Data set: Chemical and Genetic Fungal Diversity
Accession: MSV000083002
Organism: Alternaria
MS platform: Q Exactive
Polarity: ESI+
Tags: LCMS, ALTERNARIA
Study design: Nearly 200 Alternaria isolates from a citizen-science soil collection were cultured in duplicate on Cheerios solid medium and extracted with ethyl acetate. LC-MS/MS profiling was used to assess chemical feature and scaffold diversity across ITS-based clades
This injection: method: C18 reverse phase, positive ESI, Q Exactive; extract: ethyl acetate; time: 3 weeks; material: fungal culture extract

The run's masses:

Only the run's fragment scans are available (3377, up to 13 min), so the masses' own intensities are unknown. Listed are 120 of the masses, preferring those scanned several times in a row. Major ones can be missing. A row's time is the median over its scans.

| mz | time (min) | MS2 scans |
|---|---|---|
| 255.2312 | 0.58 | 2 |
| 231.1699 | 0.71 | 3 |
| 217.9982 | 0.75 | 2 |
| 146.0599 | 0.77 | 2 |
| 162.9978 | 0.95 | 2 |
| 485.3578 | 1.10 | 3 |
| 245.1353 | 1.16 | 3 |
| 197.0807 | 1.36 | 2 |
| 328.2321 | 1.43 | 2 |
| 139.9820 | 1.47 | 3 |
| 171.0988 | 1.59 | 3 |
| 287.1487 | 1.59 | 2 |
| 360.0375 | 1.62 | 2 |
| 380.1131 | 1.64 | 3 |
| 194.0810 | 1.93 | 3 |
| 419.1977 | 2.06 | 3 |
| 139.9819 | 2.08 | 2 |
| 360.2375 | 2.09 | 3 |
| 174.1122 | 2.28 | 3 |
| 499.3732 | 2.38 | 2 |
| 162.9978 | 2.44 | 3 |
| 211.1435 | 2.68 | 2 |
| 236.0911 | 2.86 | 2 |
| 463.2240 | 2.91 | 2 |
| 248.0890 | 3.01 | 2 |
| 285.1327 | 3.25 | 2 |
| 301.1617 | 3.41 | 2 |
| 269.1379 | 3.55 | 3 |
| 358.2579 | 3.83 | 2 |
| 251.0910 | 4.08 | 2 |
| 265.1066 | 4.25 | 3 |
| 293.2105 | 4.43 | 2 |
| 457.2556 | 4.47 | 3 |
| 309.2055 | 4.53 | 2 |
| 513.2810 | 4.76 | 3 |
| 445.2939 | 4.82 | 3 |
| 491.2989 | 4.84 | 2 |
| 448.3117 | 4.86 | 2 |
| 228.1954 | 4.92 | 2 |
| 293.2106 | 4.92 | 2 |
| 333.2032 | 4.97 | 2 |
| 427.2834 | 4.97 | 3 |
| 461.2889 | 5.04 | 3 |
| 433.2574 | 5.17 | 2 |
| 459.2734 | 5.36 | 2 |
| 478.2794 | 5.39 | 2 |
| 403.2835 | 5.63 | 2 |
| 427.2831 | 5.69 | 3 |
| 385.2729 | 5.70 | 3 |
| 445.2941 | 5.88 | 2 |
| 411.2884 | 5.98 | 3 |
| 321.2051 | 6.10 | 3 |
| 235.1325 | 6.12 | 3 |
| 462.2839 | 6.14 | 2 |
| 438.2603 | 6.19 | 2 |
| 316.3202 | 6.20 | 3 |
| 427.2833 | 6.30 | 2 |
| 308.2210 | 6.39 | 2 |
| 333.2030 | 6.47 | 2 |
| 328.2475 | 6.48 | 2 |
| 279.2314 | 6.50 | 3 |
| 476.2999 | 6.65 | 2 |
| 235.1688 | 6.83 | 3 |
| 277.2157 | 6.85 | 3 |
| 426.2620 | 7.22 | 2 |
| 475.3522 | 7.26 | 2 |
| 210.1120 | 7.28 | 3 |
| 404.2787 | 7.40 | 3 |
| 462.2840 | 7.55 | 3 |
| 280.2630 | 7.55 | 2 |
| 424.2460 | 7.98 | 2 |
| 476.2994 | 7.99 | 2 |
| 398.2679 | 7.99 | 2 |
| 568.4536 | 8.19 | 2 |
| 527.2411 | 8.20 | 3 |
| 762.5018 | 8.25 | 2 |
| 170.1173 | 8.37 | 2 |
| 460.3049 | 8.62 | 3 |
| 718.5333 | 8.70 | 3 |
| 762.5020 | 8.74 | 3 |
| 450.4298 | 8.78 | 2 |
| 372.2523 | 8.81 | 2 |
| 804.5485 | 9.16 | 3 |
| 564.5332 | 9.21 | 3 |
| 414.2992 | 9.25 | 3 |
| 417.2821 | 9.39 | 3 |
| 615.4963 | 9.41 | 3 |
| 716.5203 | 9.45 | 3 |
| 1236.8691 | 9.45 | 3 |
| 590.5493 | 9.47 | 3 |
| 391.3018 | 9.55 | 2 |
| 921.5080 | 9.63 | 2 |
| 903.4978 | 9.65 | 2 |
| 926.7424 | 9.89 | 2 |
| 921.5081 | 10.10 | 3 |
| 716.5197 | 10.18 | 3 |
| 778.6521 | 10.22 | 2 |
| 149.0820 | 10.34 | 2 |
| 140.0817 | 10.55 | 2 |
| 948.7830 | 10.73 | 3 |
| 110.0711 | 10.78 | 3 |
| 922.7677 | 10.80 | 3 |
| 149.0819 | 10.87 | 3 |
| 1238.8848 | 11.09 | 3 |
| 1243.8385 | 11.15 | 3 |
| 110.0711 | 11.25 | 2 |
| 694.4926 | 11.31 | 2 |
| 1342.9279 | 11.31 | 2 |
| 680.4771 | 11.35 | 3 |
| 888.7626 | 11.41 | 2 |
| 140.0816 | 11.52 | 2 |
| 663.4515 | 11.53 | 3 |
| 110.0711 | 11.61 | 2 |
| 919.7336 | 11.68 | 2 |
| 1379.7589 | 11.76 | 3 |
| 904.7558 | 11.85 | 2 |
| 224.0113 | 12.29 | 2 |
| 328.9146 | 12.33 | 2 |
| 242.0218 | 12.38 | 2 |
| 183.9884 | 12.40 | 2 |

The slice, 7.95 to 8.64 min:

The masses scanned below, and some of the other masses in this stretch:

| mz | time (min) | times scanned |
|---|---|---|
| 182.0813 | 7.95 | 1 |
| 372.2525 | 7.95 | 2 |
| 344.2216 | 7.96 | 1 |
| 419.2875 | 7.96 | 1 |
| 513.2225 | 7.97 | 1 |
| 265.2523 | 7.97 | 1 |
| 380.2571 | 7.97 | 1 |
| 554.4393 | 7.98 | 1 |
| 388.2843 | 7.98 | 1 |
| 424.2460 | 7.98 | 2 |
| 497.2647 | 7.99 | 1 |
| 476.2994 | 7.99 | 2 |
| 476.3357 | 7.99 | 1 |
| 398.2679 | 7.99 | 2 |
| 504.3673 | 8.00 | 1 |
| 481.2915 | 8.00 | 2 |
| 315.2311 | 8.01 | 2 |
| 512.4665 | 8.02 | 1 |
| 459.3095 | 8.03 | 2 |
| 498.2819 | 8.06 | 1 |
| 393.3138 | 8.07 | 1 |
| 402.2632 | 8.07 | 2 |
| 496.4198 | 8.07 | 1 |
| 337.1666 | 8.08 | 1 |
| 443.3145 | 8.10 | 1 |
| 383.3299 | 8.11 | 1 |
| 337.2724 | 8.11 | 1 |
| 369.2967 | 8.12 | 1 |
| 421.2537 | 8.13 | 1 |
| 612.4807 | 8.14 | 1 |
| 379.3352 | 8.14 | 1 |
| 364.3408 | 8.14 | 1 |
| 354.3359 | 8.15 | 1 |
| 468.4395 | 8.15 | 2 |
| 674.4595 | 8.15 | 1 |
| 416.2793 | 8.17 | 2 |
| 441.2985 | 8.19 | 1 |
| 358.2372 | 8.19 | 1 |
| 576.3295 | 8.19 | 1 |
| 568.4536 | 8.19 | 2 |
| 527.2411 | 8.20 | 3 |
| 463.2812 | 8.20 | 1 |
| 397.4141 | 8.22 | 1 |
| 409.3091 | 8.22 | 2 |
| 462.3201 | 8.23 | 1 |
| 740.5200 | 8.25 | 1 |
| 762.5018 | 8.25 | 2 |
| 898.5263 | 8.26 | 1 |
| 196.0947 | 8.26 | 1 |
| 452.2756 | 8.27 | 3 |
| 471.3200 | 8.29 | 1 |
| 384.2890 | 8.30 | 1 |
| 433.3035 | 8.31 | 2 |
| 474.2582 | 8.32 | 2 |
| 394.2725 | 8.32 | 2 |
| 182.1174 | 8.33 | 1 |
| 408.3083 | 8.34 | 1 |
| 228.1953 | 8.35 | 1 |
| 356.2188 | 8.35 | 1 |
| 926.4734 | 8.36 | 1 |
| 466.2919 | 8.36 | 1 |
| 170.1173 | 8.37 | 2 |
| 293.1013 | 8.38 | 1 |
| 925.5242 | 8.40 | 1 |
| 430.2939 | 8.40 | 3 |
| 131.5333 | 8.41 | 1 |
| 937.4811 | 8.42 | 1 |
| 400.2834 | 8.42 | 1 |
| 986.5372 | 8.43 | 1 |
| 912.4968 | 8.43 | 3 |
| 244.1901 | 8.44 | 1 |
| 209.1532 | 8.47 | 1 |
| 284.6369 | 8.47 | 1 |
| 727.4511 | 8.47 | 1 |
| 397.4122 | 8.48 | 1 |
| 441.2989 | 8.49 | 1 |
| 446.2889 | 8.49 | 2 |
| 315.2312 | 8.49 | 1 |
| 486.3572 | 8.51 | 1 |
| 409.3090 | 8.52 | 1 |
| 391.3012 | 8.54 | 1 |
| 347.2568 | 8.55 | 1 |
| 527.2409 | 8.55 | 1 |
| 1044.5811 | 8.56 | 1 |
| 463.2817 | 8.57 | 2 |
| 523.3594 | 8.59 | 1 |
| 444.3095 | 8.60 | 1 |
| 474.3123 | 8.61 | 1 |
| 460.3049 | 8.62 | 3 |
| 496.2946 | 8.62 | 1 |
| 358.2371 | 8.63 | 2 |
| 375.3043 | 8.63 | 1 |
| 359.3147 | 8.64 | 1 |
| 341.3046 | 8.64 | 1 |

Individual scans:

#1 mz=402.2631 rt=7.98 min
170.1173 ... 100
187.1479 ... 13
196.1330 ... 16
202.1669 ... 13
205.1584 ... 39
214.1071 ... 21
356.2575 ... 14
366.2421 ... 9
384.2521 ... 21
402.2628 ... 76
Ion C24H36NO4+, likely [M+H]+ of C24H35NO4; structure open.
Peaks:
  170.1173 = C9H16NO2+
  187.1479 = C14H19+
  196.1330 = C11H18NO2+
  205.1584 = C14H21O+
  214.1071 = C10H16NO4+
  356.2575 = C23H34NO2+ (loss of CH2O2)
  366.2421 = C24H32NO2+ (loss of 2 H2O)
  384.2521 = C24H34NO3+ (loss of H2O)
  402.2628 = C24H36NO4+ precursor

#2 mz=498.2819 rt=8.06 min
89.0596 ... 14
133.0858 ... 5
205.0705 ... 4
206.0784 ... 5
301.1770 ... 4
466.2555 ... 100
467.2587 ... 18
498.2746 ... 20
Ion C27H41NNaO6+, likely [M+Na]+ of C27H41NO6; structure open.
Peaks:
  205.0705 = C8H13O6+
  206.0784 = C9H13NNaO3+
  301.1770 = C17H26NaO3+
  466.2555 = C26H37NNaO5+ (loss of CH4O)

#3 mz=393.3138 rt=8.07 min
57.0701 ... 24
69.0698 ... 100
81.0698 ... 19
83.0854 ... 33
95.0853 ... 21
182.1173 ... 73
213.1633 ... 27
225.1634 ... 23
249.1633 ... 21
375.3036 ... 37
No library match. Ranked ion formulas (unconfirmed): C20H45N2O3S+ 0.10. Mass differences fit H2O to 375.3036. Fragments with one fitting formula: 95.0853 C7H11+, 83.0854 C6H11+, 81.0698 C6H9+, 69.0698 C5H9+, 57.0701 C4H9+.

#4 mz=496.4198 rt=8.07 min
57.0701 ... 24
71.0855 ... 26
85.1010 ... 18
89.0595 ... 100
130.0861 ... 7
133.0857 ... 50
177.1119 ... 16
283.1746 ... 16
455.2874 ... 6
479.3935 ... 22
Tentatively 3,6,9,12,15,18-Hexaoxadotriacontan-1-ol, CCCCCCCCCCCCCCOCCOCCOCCOCCOCCOCCO or a related isomer (C26H54O7, [M+NH4]+). Likely class: Organooxygen compounds.
Peaks:
  57.0701 = C4H9+
  71.0855 = C5H11+
  85.1010 = C6H13+
  283.1746 = C12H27O7+
  479.3935 = C26H55O7+ (loss of NH3)

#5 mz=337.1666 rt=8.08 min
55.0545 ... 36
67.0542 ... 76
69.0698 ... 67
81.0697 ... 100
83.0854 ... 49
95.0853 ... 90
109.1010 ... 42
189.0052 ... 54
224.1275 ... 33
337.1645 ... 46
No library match. No confident formula. Fragments with one fitting formula: 109.1010 C8H13+, 95.0853 C7H11+, 83.0854 C6H11+, 81.0697 C6H9+, 69.0698 C5H9+, 67.0542 C5H7+, 55.0545 C4H7+.

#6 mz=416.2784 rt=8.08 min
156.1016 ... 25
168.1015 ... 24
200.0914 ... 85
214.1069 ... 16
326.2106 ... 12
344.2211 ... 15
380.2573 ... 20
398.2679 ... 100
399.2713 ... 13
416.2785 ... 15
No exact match. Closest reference: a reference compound, CCC(C)c1c(O)c(C(=O)C2C3C(C)CC(C)CC3C=CC2C2(C)OC2C)c(O)n1C ([M+H]+ 430.2952), shifted by -14.0157 (-CH2). Likely C25H37NO4, observed as [M+H]+. Suggests one CH2 fewer (demethylated form or lower homolog). The link is tentative.
Peaks:
  156.1016 = C8H14NO2+
  168.1015 = C9H14NO2+
  200.0914 = C9H14NO4+
  214.1069 = C10H16NO4+
  326.2106 = C21H28NO2+ (loss of C4H10O2)
  344.2211 = C21H30NO3+ (loss of C4H8O)
  380.2573 = C25H34NO2+ (loss of 2 H2O)
  398.2679 = C25H36NO3+ (loss of H2O)
  416.2785 = C25H38NO4+ precursor

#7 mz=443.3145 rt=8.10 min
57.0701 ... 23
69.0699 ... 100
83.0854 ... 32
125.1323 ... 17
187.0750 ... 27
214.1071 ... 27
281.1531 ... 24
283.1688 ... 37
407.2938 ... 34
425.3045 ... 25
Ion C28H43O4+, likely [M+H]+ of C28H42O4; structure open.
Peaks:
  57.0701 = C4H9+
  69.0699 = C5H9+
  83.0854 = C6H11+
  125.1323 = C9H17+
  187.0750 = C12H11O2+
  283.1688 = C19H23O2+
  407.2938 = C28H39O2+ (loss of 2 H2O)
  425.3045 = C28H41O3+ (loss of H2O)

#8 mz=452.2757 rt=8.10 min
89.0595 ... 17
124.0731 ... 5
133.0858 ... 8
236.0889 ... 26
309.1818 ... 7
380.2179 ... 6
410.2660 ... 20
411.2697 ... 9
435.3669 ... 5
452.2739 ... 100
Ion C26H39NNaO4+, likely [M+Na]+ of C26H39NO4; structure open.
Peaks:
  124.0731 = C5H11NNaO+
  236.0889 = C10H15NNaO4+
  309.1818 = C19H26NaO2+
  380.2179 = C22H31NNaO3+ (loss of C4H8O)
  410.2660 = C24H37NNaO3+ (loss of C2H2O)
  452.2739 = C26H39NNaO4+ precursor

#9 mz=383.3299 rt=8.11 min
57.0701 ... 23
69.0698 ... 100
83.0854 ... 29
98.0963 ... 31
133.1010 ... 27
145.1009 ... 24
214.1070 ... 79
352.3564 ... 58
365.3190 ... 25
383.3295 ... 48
Ion formula C27H43O+; adduct and structure open.
Peaks:
  57.0701 = C4H9+
  69.0698 = C5H9+
  83.0854 = C6H11+
  133.1010 = C10H13+
  145.1009 = C11H13+
  365.3190 = C27H41+ (loss of H2O)
  383.3295 = C27H43O+ precursor

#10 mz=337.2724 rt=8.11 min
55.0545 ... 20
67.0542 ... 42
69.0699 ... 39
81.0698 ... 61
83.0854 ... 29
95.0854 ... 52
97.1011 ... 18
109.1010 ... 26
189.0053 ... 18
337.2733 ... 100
Tentatively the lipid MG 18:2 (C21H38O4, [M+H-H2O]+).
Peaks:
  55.0545 = C4H7+
  67.0542 = C5H7+
  69.0699 = C5H9+
  81.0698 = C6H9+
  83.0854 = C6H11+
  95.0854 = C7H11+
  97.1011 = C7H13+
  109.1010 = C8H13+
  337.2733 = C21H37O3+ precursor

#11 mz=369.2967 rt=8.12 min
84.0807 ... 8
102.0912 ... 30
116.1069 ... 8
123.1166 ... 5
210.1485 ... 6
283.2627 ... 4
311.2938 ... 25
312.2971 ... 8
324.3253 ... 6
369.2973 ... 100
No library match. No confident formula. Fragments with one fitting formula: 123.1166 C9H15+, 116.1069 C6H14NO+, 102.0912 C5H12NO+, 84.0807 C5H10N+.

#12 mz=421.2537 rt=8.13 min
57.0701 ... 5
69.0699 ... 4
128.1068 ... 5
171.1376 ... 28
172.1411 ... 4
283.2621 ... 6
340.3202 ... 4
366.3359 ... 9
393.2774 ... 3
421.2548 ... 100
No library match. No confident formula. Fragments with one fitting formula: 171.1376 C10H19O2+, 128.1068 C7H14NO+, 69.0699 C5H9+, 57.0701 C4H9+.

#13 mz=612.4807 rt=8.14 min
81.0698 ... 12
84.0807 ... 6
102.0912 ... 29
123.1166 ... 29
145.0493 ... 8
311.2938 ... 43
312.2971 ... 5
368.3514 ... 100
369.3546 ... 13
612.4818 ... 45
Best ion formula, uncertain: C35H66NO7+.
Chance of each structure for C35H65NO7 [M+H]+:
  CCCCCCCCCCCCCCCCCC(=O)OCCN1C(C)(C)CC(OC(=O)CCC(=O)OCCO)CC1(C)C (in silico): 20%
  something else: 80%
Peaks:
  81.0698 = C6H9+
  84.0807 = C5H10N+
  102.0912 = C5H12NO+
  123.1166 = C9H15+
  145.0493 = C6H9O4+
  311.2938 = C20H39O2+
  368.3514 = C23H46NO2+
  612.4818 = C35H66NO7+ precursor

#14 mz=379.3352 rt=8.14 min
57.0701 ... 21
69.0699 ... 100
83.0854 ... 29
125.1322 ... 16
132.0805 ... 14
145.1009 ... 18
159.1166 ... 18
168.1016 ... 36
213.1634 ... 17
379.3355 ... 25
Ion formula C28H43+; adduct and structure open. Likely class: Steroids and steroid derivatives.
Chance of each structure:
  Ergosterol, CC(C)C(C)C=CC(C)C1CCC2C3=CC=C4CC(O)CCC4(C)C3CCC21C as [M+H-H2O]+: 26%
  CC(C)C(C)C=CC(C)C1CCC2C3C(O)C=C4CC(O)CCC4(C)C3CCC12C as [M+H-2H2O]+: 8%
  CC1=C(C=CC2=CCCC3(C)C2CCC3C(C)C=CC(C)C(C)C)CC(O)CC1 as [M+H-H2O]+: 4%
  ergosta-7,22-diene-3beta,6beta-diol, CC(C)C(C)C=CC(C)C1CCC2C3=CC(O)C4CC(O)CCC4(C)C3CCC21C as [M+H-2H2O]+: 3%
  something else: 59%
Peaks:
  57.0701 = C4H9+
  69.0699 = C5H9+
  83.0854 = C6H11+
  125.1322 = C9H17+
  145.1009 = C11H13+
  159.1166 = C12H15+
  213.1634 = C16H21+
  379.3355 = C28H43+ precursor

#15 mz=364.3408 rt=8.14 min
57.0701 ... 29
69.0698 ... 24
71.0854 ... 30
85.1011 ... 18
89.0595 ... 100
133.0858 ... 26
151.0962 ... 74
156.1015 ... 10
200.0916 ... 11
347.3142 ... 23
Tentatively 2-[2-(2-tetradecoxyethoxy)ethoxy]ethanol, CCCCCCCCCCCCCCOCCOCCOCCO or a related isomer (C20H42O4, [M+NH4]+). Likely class: Organooxygen compounds.
Peaks:
  57.0701 = C4H9+
  69.0698 = C5H9+
  71.0854 = C5H11+
  85.1011 = C6H13+
  151.0962 = C6H15O4+
  347.3142 = C20H43O4+ (loss of NH3)

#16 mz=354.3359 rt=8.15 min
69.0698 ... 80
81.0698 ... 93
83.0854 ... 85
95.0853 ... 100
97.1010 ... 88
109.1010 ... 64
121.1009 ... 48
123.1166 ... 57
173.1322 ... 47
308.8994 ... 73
Ion formula C22H44NO2+; adduct and structure open.
Peaks:
  69.0698 = C5H9+
  81.0698 = C6H9+
  83.0854 = C6H11+
  95.0853 = C7H11+
  97.1010 = C7H13+
  109.1010 = C8H13+
  123.1166 = C9H15+
  173.1322 = C13H17+

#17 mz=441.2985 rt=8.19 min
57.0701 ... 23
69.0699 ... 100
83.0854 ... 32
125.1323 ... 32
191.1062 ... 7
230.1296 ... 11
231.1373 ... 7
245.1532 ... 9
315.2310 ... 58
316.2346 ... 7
Ion formula C28H41O4+; adduct and structure open.
Peaks:
  57.0701 = C4H9+
  69.0699 = C5H9+
  83.0854 = C6H11+
  125.1323 = C9H17+
  191.1062 = C12H15O2+
  230.1296 = C15H18O2+•
  231.1373 = C15H19O2+
  245.1532 = C16H21O2+
  315.2310 = C21H31O2+

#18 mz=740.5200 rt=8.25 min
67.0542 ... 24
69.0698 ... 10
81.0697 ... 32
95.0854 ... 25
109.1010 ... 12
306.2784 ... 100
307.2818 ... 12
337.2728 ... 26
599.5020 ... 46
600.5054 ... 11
Level 3: PE 36:4 | C41H74NO8P | [M+H]+.
Peaks:
  67.0542 = C5H7+
  69.0698 = C5H9+
  81.0697 = C6H9+
  95.0854 = C7H11+
  109.1010 = C8H13+
  306.2784 = C20H36NO+
  337.2728 = C21H37O3+
  599.5020 = C39H67O4+

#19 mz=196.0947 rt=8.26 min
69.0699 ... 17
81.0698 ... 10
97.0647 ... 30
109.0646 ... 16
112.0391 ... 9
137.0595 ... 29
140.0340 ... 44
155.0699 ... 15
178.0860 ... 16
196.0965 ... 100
Ion formula C10H14NO3+; adduct and structure open.
Peaks:
  69.0699 = C5H9+
  81.0698 = C6H9+
  97.0647 = C6H9O+ (loss of C4H5NO2)
  109.0646 = C7H9O+ (loss of C3H5NO2)
  112.0391 = C5H6NO2+ (loss of C5H8O)
  137.0595 = C8H9O2+ (loss of C2H5NO)
  140.0340 = C6H6NO3+ (loss of C4H8)
  155.0699 = C8H11O3+ (loss of C2H3N)
  178.0860 = C10H12NO2+ (loss of H2O)
  196.0965 = C10H14NO3+ precursor

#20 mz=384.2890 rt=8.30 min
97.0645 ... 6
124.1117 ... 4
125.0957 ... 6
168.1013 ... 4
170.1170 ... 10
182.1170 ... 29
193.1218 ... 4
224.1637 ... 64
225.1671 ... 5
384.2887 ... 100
Formula only (level 4): ion C25H38NO2+; adduct uncertain.
Peaks:
  97.0645 = C6H9O+
  124.1117 = C8H14N+
  125.0957 = C8H13O+
  168.1013 = C9H14NO2+
  170.1170 = C9H16NO2+
  182.1170 = C10H16NO2+
  193.1218 = C12H17O2+
  224.1637 = C13H22NO2+
  384.2887 = C25H38NO2+ precursor

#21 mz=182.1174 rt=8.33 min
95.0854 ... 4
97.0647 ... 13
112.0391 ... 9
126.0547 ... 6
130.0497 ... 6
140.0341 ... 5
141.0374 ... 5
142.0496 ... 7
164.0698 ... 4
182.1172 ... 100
Ion formula C10H16NO2+; adduct and structure open.
Peaks:
  95.0854 = C7H11+ (loss of C3H5NO2)
  97.0647 = C6H9O+ (loss of C4H7NO)
  112.0391 = C5H6NO2+ (loss of C5H10)
  126.0547 = C6H8NO2+ (loss of C4H8)
  182.1172 = C10H16NO2+ precursor

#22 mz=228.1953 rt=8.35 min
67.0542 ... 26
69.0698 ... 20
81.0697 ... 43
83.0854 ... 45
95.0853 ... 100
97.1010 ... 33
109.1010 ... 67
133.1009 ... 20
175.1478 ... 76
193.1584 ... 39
Ion formula C13H26NO2+; adduct and structure open. Likely class: Fatty Acyls.
Peaks:
  67.0542 = C5H7+
  69.0698 = C5H9+
  81.0697 = C6H9+
  83.0854 = C6H11+
  95.0853 = C7H11+
  97.1010 = C7H13+
  109.1010 = C8H13+
  133.1009 = C10H13+
  175.1478 = C13H19+ (loss of 2 H2O + NH3)
  193.1584 = C13H21O+ (loss of H2O + NH3)

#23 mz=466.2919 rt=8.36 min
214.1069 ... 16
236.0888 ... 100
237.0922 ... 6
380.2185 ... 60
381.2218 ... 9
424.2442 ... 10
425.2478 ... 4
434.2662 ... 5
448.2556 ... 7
Best ion formula, uncertain: C27H41NNaO4+. Another ion of the same compound would help confirm this.
Peaks:
  214.1069 = C10H16NO4+
  236.0888 = C10H15NNaO4+
  380.2185 = C22H31NNaO3+ (loss of C5H10O)
  424.2442 = C24H35NNaO4+ (loss of C3H6)
  434.2662 = C26H37NNaO3+ (loss of CH4O)

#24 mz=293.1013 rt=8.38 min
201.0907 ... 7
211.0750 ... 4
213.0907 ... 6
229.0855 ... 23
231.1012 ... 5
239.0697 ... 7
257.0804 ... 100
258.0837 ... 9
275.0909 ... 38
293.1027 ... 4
Putatively Altenuene (C15H16O6, [M+H]+): COc1cc(O)c2c(c1)C1=CC(O)C(O)CC1(C)OC2=O. Compound class: Benzopyrans.
Peaks:
  201.0907 = C13H13O2+ (loss of C2H4O4)
  211.0750 = C14H11O2+
  213.0907 = C14H13O2+ (loss of CH4O4)
  229.0855 = C14H13O3+ (loss of CH2O2 + H2O)
  231.1012 = C14H15O3+ (loss of CH2O3)
  239.0697 = C15H11O3+ (loss of 3 H2O)
  257.0804 = C15H13O4+ (loss of 2 H2O)
  275.0909 = C15H15O5+ (loss of H2O)
  293.1027 = C15H17O6+ precursor

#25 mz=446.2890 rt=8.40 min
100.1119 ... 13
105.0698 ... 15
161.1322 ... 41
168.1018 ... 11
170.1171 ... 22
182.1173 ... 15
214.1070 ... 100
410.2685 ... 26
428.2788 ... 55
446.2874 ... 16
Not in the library, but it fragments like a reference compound (CCC(C)c1c(O)c(C(=O)C2C3C(C)CC(C)CC3C=CC2C2(C)OC2C)c(O)n1C) offset by +15.9949 = +O. Ion C26H40NO5+, neutral C26H39NO5. The link is tentative.
Peaks:
  100.1119 = C6H14N+
  105.0698 = C8H9+
  161.1322 = C12H17+
  168.1018 = C9H14NO2+
  170.1171 = C9H16NO2+
  182.1173 = C10H16NO2+
  214.1070 = C10H16NO4+
  410.2685 = C26H36NO3+ (loss of 2 H2O)
  428.2788 = C26H38NO4+ (loss of H2O)
  446.2874 = C26H40NO5+ precursor

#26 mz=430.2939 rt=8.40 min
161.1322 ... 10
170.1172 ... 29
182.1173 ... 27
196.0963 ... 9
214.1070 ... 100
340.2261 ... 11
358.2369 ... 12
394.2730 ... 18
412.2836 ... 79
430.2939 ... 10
[M+H]+ of C26H39NO4; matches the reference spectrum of CCC(C)c1c(O)c(C(=O)C2C3C(C)CC(C)CC3C=CC2C2(C)OC2C)c(O)n1C.
Peaks:
  161.1322 = C12H17+
  170.1172 = C9H16NO2+ (*c1c(O)c(C(C)CC)n(C)c1O)
  182.1173 = C10H16NO2+
  196.0963 = C10H14NO3+ (*C(=O)c1c(O)c(C(C)CC)n(C)c1O)
  214.1070 = C10H16NO4+
  340.2261 = C22H30NO2+ (loss of C4H10O2)
  358.2369 = C22H32NO3+ (*C1C=CC2CC(C)CC(C)C2C1C(=O)c1c(O)c(C(C)CC)n(C)c1O)
  394.2730 = C26H36NO2+ (loss of 2 H2O)
  412.2836 = C26H38NO3+ (loss of H2O)
  430.2939 = C26H40NO4+ precursor

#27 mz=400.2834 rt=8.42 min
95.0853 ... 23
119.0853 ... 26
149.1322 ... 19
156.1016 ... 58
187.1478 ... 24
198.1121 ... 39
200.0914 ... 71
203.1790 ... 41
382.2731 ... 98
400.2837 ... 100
Ion C25H38NO3+, likely [M+H]+ of C25H37NO3; structure open.
Chance of each structure for C25H37NO3 [M+H]+:
  CC=C(C)C1C(C)=CC2CCCC(C)C2C1C(=O)C1=C(O)C(C(C)C)N(C)C1=O: 42%
  CC=C(C)C1C(C)=CC2CCCC(C)C2C1C(O)=C1C(=O)NC(C(C)CC)C1=O (in silico): 4%
  something else: 54%
Peaks:
  95.0853 = C7H11+
  119.0853 = C9H11+
  149.1322 = C11H17+
  156.1016 = C8H14NO2+
  187.1478 = C14H19+
  198.1121 = C10H16NO3+
  203.1790 = C15H23+
  382.2731 = C25H36NO2+ (loss of H2O)
  400.2837 = C25H38NO3+ precursor

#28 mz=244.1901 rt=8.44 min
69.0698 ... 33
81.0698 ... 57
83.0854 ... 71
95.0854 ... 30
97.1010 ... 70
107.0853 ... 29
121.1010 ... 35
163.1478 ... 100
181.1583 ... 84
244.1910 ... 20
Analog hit: Brassylic acid | O=C(O)CCCCCCCCCCCC(=O)O | [M+H]+ | delta -0.9840 | +HN -O. Likely C13H25NO3, observed as [M+H]+. Reads as O replaced by NH (such as acid to amide). Treat the relationship as a lead only.
Peaks:
  69.0698 = C5H9+
  81.0698 = C6H9+
  83.0854 = C6H11+
  95.0854 = C7H11+
  97.1010 = C7H13+
  107.0853 = C8H11+
  163.1478 = C12H19+
  181.1583 = C12H21O+ (loss of CH5NO2)
  244.1910 = C13H26NO3+ precursor

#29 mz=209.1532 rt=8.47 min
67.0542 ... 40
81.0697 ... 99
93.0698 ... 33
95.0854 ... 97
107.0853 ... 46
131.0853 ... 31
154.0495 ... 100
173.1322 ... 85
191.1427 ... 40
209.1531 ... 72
Ion formula C13H21O2+; adduct and structure open.
Peaks:
  67.0542 = C5H7+
  81.0697 = C6H9+
  93.0698 = C7H9+
  95.0854 = C7H11+
  107.0853 = C8H11+
  131.0853 = C10H11+
  173.1322 = C13H17+ (loss of 2 H2O)
  191.1427 = C13H19O+ (loss of H2O)
  209.1531 = C13H21O2+ precursor

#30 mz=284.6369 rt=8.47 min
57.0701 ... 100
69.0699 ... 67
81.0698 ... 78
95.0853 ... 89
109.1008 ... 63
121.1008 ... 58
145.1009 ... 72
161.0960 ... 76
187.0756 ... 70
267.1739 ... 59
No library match. No confident formula. Fragments with one fitting formula: 81.0698 C6H9+, 69.0699 C5H9+, 57.0701 C4H9+.

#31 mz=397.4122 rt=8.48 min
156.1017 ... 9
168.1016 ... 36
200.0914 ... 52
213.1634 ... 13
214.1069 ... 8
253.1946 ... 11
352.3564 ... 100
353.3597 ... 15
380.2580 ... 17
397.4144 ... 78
Tentatively N-[3-(dimethylamino)propyl]icosanamide, CCCCCCCCCCCCCCCCCCCC(=O)NCCCN(C)C or a related isomer (C25H52N2O, [M+H]+).

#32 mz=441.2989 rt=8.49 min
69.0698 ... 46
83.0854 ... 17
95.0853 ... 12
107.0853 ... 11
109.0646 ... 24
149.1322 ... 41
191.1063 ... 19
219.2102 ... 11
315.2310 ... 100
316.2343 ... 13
Best ion formula, uncertain: C28H41O4+.
Peaks:
  69.0698 = C5H9+
  83.0854 = C6H11+
  95.0853 = C7H11+
  107.0853 = C8H11+
  109.0646 = C7H9O+
  149.1322 = C11H17+
  191.1063 = C12H15O2+
  219.2102 = C16H27+
  315.2310 = C21H31O2+

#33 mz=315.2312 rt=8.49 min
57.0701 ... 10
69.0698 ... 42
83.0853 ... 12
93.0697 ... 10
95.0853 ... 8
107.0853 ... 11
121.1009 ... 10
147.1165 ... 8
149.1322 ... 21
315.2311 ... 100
Ion formula C21H31O2+; adduct and structure open.
Peaks:
  57.0701 = C4H9+
  69.0698 = C5H9+
  83.0853 = C6H11+
  93.0697 = C7H9+
  95.0853 = C7H11+
  107.0853 = C8H11+
  147.1165 = C11H15+
  149.1322 = C11H17+
  315.2311 = C21H31O2+ precursor

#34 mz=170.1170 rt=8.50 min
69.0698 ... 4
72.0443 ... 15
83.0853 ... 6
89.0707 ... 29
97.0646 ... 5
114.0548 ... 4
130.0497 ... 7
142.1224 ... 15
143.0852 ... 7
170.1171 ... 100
Ion C9H16NO2+, likely [M+H]+ of C9H15NO2; structure open.
Peaks:
  69.0698 = C5H9+
  72.0443 = C3H6NO+ (loss of C6H10O)
  83.0853 = C6H11+ (loss of C3H5NO2)
  97.0646 = C6H9O+ (loss of C3H7NO)
  114.0548 = C5H8NO2+ (loss of C4H8)
  142.1224 = C8H16NO+ (loss of CO)
  170.1171 = C9H16NO2+ precursor

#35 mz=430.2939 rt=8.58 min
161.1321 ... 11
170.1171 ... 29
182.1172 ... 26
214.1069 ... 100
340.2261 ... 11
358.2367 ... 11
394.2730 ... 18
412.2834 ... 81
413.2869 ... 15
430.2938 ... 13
Level 2: C26H39NO4 | [M+H]+ | CCC(C)c1c(O)c(C(=O)C2C3C(C)CC(C)CC3C=CC2C2(C)OC2C)c(O)n1C.
Peaks:
  161.1321 = C12H17+
  170.1171 = C9H16NO2+ (*c1c(O)c(C(C)CC)n(C)c1O)
  182.1172 = C10H16NO2+
  214.1069 = C10H16NO4+
  340.2261 = C22H30NO2+ (loss of C4H10O2)
  358.2367 = C22H32NO3+ (*C1C=CC2CC(C)CC(C)C2C1C(=O)c1c(O)c(C(C)CC)n(C)c1O)
  394.2730 = C26H36NO2+ (loss of 2 H2O)
  412.2834 = C26H38NO3+ (loss of H2O)
  430.2938 = C26H40NO4+ precursor

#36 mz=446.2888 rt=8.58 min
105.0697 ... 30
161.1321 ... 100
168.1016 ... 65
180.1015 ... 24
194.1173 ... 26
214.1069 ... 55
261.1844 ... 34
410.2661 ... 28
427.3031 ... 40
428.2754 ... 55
Ion formula C26H40NO5+; adduct and structure open.
Peaks:
  105.0697 = C8H9+
  161.1321 = C12H17+
  168.1016 = C9H14NO2+
  180.1015 = C10H14NO2+
  194.1173 = C11H16NO2+
  214.1069 = C10H16NO4+
  261.1844 = C17H25O2+

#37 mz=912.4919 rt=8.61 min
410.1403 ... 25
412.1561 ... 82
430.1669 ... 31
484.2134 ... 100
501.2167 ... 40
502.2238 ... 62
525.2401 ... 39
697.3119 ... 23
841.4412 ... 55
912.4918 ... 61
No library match. No confident formula.

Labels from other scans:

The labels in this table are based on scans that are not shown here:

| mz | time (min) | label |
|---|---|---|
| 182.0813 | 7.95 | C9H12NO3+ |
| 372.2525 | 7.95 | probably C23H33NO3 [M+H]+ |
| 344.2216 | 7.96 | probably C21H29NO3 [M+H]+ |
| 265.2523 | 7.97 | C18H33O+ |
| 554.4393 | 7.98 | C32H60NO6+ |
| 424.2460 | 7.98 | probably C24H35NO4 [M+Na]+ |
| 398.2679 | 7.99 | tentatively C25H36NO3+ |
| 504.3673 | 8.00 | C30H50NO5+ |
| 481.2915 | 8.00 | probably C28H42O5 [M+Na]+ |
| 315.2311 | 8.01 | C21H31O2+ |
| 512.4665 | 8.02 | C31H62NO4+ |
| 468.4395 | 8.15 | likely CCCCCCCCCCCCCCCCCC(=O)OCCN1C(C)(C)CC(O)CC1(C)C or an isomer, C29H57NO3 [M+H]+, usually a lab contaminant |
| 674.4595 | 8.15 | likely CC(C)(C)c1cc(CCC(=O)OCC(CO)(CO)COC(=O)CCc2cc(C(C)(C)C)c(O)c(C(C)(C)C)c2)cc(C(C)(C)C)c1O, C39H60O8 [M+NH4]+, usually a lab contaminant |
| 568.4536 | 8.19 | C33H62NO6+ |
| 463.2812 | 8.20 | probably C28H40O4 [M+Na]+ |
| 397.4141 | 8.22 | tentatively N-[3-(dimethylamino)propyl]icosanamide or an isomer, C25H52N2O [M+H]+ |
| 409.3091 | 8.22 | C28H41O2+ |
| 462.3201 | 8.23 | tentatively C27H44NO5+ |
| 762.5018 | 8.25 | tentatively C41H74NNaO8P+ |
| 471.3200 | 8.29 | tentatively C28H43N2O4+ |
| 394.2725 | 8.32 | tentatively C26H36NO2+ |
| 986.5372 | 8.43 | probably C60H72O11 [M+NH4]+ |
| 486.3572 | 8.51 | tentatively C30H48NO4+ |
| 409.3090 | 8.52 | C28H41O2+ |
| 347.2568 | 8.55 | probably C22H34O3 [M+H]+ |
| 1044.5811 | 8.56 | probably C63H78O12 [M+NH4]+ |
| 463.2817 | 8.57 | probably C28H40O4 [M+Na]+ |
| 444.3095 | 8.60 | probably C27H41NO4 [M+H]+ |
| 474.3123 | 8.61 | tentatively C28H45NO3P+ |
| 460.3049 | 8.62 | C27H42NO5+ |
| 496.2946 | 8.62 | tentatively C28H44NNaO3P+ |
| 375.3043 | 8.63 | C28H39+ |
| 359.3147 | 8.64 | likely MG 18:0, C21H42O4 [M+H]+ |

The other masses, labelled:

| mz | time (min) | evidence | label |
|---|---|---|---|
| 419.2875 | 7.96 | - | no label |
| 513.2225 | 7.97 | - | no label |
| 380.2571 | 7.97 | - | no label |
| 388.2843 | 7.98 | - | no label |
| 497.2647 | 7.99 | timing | probably [M+K]+ of the molecule that gives 481.2915 (C28H42O5) |
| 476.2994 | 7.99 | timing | probably [M+H]+ of the molecule that gives 498.2819 (C27H41NO6) |
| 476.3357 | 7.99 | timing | probably [M+NH4]+ of the molecule that gives 481.2915 (C28H42O5) |
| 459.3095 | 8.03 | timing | probably [M+H]+ of the molecule that gives 481.2915 (C28H42O5) |
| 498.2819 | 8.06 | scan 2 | probably C27H41NO6 [M+Na]+ |
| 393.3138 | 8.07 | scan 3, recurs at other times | no label (perhaps background, or a peak's tail) |
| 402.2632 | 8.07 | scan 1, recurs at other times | probably C24H35NO4 [M+H]+ (perhaps background, or a peak's tail) |
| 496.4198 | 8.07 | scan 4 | tentatively 3,6,9,12,15,18-Hexaoxadotriacontan-1-ol or an isomer, C26H54O7 [M+NH4]+, usually a lab contaminant |
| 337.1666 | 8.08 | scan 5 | no label |
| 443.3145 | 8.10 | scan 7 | probably C28H42O4 [M+H]+ |
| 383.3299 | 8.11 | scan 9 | C27H43O+ |
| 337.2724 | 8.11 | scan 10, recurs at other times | tentatively MG 18:2, C21H38O4 [M+H-H2O]+ (perhaps background, or a peak's tail) |
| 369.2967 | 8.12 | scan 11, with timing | probably [M+Na]+ of the molecule that gives 364.3408 (tentatively 2-[2-(2-tetradecoxyethoxy)ethoxy]ethanol or an isomer), usually a lab contaminant |
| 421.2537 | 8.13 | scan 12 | no label |
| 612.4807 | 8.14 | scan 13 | tentatively C35H66NO7+ |
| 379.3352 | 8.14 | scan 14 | C28H43+ |
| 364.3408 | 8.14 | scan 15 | tentatively 2-[2-(2-tetradecoxyethoxy)ethoxy]ethanol or an isomer, C20H42O4 [M+NH4]+, usually a lab contaminant |
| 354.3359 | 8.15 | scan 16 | C22H44NO2+ |
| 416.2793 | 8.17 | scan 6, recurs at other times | probably C25H37NO4 [M+H]+ (perhaps background, or a peak's tail) |
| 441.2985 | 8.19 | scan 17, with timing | probably [M+H]+ of the molecule that gives 463.2812 (C28H40O4) |
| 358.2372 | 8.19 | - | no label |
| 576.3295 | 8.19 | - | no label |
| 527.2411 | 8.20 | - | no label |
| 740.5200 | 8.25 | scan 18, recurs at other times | PE 36:4, C41H74NO8P [M+H]+ (perhaps background, or a peak's tail) |
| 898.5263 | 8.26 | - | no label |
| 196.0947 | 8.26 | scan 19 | C10H14NO3+ |
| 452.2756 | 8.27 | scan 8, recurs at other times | probably C26H39NO4 [M+Na]+ (perhaps background, or a peak's tail) |
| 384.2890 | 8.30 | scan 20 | C25H38NO2+ |
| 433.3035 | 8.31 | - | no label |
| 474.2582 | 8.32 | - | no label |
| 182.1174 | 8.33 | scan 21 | C10H16NO2+ |
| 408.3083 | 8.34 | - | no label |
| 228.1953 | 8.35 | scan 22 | C13H26NO2+ |
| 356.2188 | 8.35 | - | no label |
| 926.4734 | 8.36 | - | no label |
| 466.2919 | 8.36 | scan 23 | tentatively C27H41NNaO4+ |
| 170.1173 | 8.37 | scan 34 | probably C9H15NO2 [M+H]+ |
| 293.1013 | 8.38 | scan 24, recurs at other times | putatively Altenuene, C15H16O6 [M+H]+ (perhaps background, or a peak's tail) |
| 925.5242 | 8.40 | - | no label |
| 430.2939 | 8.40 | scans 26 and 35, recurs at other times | putatively CCC(C)c1c(O)c(C(=O)C2C3C(C)CC(C)CC3C=CC2C2(C)OC2C)c(O)n1C, C26H39NO4 [M+H]+ (perhaps background, or a peak's tail) |
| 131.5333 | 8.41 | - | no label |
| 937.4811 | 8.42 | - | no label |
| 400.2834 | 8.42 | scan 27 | probably C25H37NO3 [M+H]+ |
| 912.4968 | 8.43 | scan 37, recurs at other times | no label (perhaps background, or a peak's tail) |
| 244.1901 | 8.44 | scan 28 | probably C13H25NO3 [M+H]+ |
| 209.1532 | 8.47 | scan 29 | C13H21O2+ |
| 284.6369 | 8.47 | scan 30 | no label |
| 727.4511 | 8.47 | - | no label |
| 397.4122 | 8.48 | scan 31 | tentatively N-[3-(dimethylamino)propyl]icosanamide or an isomer, C25H52N2O [M+H]+ |
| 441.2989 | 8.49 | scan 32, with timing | probably [M+H]+ of the molecule that gives 463.2817 (C28H40O4) |
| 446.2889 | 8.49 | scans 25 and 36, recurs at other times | C26H40NO5+ (perhaps background, or a peak's tail) |
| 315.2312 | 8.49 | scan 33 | C21H31O2+ |
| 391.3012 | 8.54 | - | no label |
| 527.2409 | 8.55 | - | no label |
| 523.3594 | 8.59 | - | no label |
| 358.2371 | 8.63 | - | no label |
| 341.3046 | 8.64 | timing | probably [M+H-H2O]+ of the molecule that gives 359.3147 (likely MG 18:0) |

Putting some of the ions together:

- At 8.00 min, 4 masses probably come from one molecule, C28H42O5: 481.2915 [M+Na]+, 459.3095 [M+H]+, 476.3357 [M+NH4]+ and 497.2647 [M+K]+.
- At 8.06 min, 2 masses probably come from one molecule, C27H41NO6: 498.2819 [M+Na]+ and 476.2994 [M+H]+.
- At 8.14 min, 2 masses probably come from one molecule, tentatively 2-[2-(2-tetradecoxyethoxy)ethoxy]ethanol or an isomer (C20H42O4), usually a lab contaminant: 364.3408 [M+NH4]+ and 369.2967 [M+Na]+.
- At 8.20 min, 2 masses probably come from one molecule, C28H40O4: 463.2812 [M+Na]+ and 441.2985 [M+H]+.
- At 8.57 min, 2 masses probably come from one molecule, C28H40O4: 463.2817 [M+Na]+ and 441.2989 [M+H]+.
- At 8.64 min, 2 masses probably come from one molecule, likely MG 18:0 (C21H42O4): 359.3147 [M+H]+ and 341.3046 [M+H-H2O]+.